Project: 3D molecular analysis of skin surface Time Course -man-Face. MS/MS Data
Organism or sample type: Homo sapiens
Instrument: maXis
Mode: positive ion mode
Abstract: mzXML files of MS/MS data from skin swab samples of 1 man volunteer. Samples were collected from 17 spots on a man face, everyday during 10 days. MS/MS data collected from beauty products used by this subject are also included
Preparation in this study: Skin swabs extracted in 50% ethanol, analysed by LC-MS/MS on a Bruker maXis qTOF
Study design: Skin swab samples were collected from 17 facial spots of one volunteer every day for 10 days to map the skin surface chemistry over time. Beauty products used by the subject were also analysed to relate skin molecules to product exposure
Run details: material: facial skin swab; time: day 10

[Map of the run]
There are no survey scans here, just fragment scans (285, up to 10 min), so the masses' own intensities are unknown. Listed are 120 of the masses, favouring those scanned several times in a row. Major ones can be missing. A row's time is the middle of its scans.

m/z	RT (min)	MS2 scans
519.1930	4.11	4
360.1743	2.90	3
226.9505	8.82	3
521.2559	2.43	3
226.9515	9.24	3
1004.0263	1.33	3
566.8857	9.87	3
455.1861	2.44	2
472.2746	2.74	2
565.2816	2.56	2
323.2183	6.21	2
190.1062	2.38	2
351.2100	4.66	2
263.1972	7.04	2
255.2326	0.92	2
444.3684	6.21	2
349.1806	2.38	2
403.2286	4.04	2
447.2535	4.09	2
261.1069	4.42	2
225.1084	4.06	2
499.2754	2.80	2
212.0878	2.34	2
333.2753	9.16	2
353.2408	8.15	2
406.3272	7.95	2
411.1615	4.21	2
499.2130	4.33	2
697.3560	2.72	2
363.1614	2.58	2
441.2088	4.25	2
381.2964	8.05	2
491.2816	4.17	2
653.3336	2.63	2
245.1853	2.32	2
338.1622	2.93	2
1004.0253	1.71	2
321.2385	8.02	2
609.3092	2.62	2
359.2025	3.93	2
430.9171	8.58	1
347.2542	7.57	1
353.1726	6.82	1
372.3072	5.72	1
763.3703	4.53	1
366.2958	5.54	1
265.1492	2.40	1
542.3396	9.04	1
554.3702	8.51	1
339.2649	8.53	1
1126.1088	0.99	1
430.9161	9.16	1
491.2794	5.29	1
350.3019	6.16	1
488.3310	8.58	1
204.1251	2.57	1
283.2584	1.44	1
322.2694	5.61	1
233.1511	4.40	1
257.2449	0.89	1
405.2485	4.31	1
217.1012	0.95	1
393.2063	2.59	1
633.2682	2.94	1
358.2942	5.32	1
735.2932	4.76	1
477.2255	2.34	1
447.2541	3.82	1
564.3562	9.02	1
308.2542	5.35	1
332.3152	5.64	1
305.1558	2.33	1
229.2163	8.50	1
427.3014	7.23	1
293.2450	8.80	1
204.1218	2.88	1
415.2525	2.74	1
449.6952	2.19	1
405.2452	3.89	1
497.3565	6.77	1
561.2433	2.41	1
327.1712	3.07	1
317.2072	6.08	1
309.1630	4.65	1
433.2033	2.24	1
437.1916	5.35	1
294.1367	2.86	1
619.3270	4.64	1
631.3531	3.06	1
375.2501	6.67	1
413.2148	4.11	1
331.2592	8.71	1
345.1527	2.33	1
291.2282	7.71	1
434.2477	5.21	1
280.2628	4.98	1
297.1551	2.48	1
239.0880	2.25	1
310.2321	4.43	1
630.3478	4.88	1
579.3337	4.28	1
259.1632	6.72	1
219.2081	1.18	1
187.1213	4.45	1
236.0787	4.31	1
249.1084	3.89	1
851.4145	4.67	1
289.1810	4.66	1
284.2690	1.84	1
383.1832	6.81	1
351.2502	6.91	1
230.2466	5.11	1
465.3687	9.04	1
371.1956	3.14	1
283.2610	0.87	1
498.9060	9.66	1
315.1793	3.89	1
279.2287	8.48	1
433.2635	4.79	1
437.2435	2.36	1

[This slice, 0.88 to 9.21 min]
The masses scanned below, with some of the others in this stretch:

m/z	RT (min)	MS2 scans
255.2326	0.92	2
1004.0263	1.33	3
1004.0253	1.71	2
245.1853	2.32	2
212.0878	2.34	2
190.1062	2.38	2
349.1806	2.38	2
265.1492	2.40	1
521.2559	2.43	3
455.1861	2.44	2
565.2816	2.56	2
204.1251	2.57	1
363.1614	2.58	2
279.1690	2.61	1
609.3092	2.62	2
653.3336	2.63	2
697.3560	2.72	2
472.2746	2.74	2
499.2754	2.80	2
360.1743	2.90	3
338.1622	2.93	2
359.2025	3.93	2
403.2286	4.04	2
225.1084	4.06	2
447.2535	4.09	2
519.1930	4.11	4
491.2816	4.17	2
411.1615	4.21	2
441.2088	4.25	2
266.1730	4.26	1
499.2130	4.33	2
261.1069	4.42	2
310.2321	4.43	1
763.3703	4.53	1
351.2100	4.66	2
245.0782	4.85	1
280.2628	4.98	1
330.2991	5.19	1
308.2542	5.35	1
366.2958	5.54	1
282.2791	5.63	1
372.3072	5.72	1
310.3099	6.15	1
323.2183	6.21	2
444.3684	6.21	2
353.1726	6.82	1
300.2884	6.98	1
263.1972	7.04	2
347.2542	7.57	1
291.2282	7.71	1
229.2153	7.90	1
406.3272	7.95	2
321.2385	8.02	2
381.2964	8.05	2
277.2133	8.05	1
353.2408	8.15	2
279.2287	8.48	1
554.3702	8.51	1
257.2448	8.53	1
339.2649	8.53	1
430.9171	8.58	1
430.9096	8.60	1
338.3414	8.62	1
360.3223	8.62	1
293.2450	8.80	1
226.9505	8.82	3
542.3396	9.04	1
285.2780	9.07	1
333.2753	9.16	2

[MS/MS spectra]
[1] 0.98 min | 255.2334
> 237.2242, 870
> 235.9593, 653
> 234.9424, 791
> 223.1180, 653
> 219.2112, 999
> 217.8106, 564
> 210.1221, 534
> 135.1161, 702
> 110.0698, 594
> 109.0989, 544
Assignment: Ion formula probably C16H31O2+. Much of the strong signal is not assigned to this ion.

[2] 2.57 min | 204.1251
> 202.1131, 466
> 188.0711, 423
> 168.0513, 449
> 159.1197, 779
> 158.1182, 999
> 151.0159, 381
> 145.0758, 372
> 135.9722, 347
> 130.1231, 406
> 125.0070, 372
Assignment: Ion formula probably C9H18NO4+. A better scan would help confirm this. Much of the strong signal is not assigned to this ion.

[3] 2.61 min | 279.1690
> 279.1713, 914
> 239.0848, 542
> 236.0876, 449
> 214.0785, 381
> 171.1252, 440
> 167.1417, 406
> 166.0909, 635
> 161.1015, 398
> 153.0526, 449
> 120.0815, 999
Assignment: Ion formula probably C15H23N2O3+. A better scan would help confirm this. Much of the strong signal is not assigned to this ion.

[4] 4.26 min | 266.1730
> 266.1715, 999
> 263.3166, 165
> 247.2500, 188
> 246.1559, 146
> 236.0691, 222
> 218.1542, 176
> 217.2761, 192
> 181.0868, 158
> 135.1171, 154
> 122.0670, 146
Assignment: Ion formula probably C13H25NNaO3+. Another ion of the same compound would help confirm this.

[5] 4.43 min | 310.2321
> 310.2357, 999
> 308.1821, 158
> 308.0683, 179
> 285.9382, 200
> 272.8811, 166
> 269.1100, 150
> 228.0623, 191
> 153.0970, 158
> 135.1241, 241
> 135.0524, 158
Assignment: Ion formula probably C16H33NNaO3+. Another ion of the same compound would help confirm this.

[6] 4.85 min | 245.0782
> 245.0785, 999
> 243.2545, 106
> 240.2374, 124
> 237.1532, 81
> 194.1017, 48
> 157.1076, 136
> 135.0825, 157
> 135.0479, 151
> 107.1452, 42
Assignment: The ion is C12H14NaO4+. Another ion of the same compound would help confirm this.

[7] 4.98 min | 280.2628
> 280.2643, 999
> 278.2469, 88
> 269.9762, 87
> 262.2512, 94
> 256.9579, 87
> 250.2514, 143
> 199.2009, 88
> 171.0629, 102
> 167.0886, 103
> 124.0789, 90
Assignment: Ion formula probably C18H34NO+. Another ion of the same compound would help confirm this.

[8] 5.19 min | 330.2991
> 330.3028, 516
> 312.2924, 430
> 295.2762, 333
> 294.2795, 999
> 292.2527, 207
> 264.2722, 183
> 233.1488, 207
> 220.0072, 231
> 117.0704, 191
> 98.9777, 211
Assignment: Ion formula probably C19H40NO3+. Much of the strong signal is not assigned to this ion.

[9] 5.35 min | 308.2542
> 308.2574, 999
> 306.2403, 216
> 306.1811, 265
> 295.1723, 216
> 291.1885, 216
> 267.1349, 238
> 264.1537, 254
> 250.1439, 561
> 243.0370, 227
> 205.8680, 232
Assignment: Ion formula probably C17H35NNaO2+. Another ion of the same compound would help confirm this. Much of the strong signal is not assigned to this ion.

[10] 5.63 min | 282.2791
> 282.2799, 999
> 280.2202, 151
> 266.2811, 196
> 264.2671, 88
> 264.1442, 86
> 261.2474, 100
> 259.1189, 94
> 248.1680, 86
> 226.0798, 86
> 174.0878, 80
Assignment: Ion formula probably C18H36NO+. Another ion of the same compound would help confirm this.

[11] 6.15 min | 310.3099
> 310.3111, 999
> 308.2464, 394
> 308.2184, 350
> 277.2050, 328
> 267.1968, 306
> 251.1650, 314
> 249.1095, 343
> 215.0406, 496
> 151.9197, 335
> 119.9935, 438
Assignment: Ion formula probably C20H40NO+. Another ion of the same compound would help confirm this. Much of the strong signal is not assigned to this ion.

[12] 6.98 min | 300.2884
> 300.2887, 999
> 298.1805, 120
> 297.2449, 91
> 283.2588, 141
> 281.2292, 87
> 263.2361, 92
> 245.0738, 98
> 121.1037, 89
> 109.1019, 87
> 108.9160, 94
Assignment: Ion formula probably C18H38NO2+.

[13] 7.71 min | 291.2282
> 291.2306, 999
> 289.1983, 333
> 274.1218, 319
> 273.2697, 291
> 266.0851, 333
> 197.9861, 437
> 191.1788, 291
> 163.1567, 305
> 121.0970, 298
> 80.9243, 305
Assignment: Ion formula probably C17H32NaO2+. Another ion of the same compound would help confirm this. Much of the strong signal is not assigned to this ion.

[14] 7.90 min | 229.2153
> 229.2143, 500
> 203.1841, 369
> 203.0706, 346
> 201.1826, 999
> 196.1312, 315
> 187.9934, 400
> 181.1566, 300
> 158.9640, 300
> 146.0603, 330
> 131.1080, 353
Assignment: Ion formula probably C14H29O2+. A better scan would help confirm this. Much of the strong signal is not assigned to this ion.

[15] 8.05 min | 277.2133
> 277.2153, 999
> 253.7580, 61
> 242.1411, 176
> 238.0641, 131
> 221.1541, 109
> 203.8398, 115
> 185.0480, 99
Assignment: The ion is C16H30NaO2+. Another ion of the same compound would help confirm this.

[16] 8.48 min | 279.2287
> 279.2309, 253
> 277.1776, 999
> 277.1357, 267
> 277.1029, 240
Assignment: The ion is C16H32NaO2+. Another ion of the same compound would help confirm this. Much of the strong signal is not assigned to this ion.

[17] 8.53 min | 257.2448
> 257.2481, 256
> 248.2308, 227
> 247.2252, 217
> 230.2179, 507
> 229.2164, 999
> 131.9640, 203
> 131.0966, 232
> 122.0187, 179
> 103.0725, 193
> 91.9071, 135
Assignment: Ion formula probably C16H33O2+. A better scan would help confirm this. Much of the strong signal is not assigned to this ion.

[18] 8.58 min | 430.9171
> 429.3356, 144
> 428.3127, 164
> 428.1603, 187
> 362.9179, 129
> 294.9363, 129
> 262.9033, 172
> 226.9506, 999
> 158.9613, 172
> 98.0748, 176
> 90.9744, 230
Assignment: Reads as salt cluster ion. A better scan would help confirm this.

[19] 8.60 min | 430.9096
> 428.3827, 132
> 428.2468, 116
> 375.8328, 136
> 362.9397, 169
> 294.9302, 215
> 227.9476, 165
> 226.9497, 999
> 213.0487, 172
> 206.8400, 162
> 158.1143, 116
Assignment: Reads as inorganic or metal-containing ion. A better scan would help confirm this.

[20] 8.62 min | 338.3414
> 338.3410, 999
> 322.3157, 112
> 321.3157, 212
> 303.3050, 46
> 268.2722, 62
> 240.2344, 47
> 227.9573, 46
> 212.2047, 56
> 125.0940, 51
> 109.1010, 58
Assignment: Tentatively the lipid FA 22:1 amide (C22H43NO, [M+H]+).

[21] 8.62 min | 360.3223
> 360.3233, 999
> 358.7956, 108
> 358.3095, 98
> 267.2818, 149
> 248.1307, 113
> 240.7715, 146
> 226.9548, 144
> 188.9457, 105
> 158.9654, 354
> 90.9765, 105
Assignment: Comes out with scan 20, and the two masses fit one molecule, C22H43NO, as [M+H]+ there and [M+Na]+ here. So this ion is probably C22H43NNaO+.

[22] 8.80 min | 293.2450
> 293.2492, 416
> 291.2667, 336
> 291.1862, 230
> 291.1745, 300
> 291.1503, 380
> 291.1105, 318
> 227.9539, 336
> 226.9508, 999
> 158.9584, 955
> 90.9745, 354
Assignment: Ion formula probably C17H34NaO2+. Another ion of the same compound would help confirm this. Much of the strong signal is not assigned to this ion.

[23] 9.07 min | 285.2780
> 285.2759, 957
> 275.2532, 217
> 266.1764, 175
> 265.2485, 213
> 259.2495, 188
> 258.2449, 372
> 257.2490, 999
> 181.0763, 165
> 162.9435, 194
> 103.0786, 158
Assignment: Ion formula probably C18H37O2+. A better scan would help confirm this.

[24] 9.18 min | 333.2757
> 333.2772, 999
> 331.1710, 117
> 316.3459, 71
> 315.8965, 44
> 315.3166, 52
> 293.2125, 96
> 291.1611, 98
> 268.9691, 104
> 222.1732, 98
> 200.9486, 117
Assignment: Ion formula probably C20H38NaO2+. Another ion of the same compound would help confirm this.

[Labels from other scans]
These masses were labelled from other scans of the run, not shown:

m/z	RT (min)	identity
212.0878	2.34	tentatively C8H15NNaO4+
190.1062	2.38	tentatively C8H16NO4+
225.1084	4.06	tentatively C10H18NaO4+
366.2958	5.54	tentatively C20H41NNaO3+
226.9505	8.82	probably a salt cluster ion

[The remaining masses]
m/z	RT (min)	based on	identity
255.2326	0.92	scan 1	tentatively C16H31O2+ (the spectrum may be mixed)
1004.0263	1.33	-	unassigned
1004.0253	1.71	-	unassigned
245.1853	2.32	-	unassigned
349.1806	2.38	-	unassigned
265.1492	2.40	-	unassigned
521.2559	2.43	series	probably an ethoxylated polymer, in a series with steps of C2H4O
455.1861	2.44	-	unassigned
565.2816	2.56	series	probably an ethoxylated polymer, in a series with steps of C2H4O
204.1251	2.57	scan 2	tentatively C9H18NO4+ (the spectrum may be mixed)
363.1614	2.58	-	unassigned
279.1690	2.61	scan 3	tentatively C15H23N2O3+ (the spectrum may be mixed)
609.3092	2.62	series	probably an ethoxylated polymer, in a series with steps of C2H4O
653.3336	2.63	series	probably an ethoxylated polymer, in a series with steps of C2H4O
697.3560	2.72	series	probably an ethoxylated polymer, in a series with steps of C2H4O
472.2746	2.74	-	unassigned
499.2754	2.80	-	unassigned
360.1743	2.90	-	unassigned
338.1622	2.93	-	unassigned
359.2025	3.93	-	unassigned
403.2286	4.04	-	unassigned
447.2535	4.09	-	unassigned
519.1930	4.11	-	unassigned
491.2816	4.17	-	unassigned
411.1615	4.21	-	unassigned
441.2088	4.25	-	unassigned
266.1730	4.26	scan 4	tentatively C13H25NNaO3+
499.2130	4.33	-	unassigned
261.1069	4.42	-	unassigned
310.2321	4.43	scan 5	tentatively C16H33NNaO3+
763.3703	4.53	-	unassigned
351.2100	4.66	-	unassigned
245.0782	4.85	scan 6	probably C12H14NaO4+
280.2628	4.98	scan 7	tentatively C18H34NO+
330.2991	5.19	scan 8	tentatively C19H40NO3+ (the spectrum may be mixed)
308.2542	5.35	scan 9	tentatively C17H35NNaO2+ (the spectrum may be mixed)
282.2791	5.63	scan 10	tentatively C18H36NO+
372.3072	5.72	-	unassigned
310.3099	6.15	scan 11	tentatively C20H40NO+ (the spectrum may be mixed)
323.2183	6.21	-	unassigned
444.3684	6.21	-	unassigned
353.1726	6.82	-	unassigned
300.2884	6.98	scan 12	tentatively C18H38NO2+
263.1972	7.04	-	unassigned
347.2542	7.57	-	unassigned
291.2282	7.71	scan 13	tentatively C17H32NaO2+ (the spectrum may be mixed)
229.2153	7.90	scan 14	tentatively C14H29O2+ (the spectrum may be mixed)
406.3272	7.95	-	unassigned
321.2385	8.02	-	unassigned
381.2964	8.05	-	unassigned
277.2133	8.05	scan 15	probably C16H30NaO2+
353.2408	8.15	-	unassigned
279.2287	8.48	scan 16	probably C16H32NaO2+ (the spectrum may be mixed)
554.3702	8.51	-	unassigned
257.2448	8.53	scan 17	tentatively C16H33O2+ (the spectrum may be mixed)
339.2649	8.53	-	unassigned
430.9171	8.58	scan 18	probably a salt cluster ion
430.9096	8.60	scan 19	probably an inorganic or metal-containing ion
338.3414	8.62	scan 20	tentatively FA 22:1 amide, C22H43NO [M+H]+, usually a lab contaminant
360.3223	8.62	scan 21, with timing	probably [M+Na]+ of the molecule that gives 338.3414 (tentatively FA 22:1 amide), usually a lab contaminant
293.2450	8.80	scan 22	tentatively C17H34NaO2+ (the spectrum may be mixed)
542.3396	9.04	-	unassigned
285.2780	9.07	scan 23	tentatively C18H37O2+
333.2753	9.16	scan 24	tentatively C20H38NaO2+

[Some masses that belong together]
- At 8.62 min, 2 masses probably come from one molecule, tentatively FA 22:1 amide (C22H43NO), usually a lab contaminant: 338.3414 [M+H]+ and 360.3223 [M+Na]+.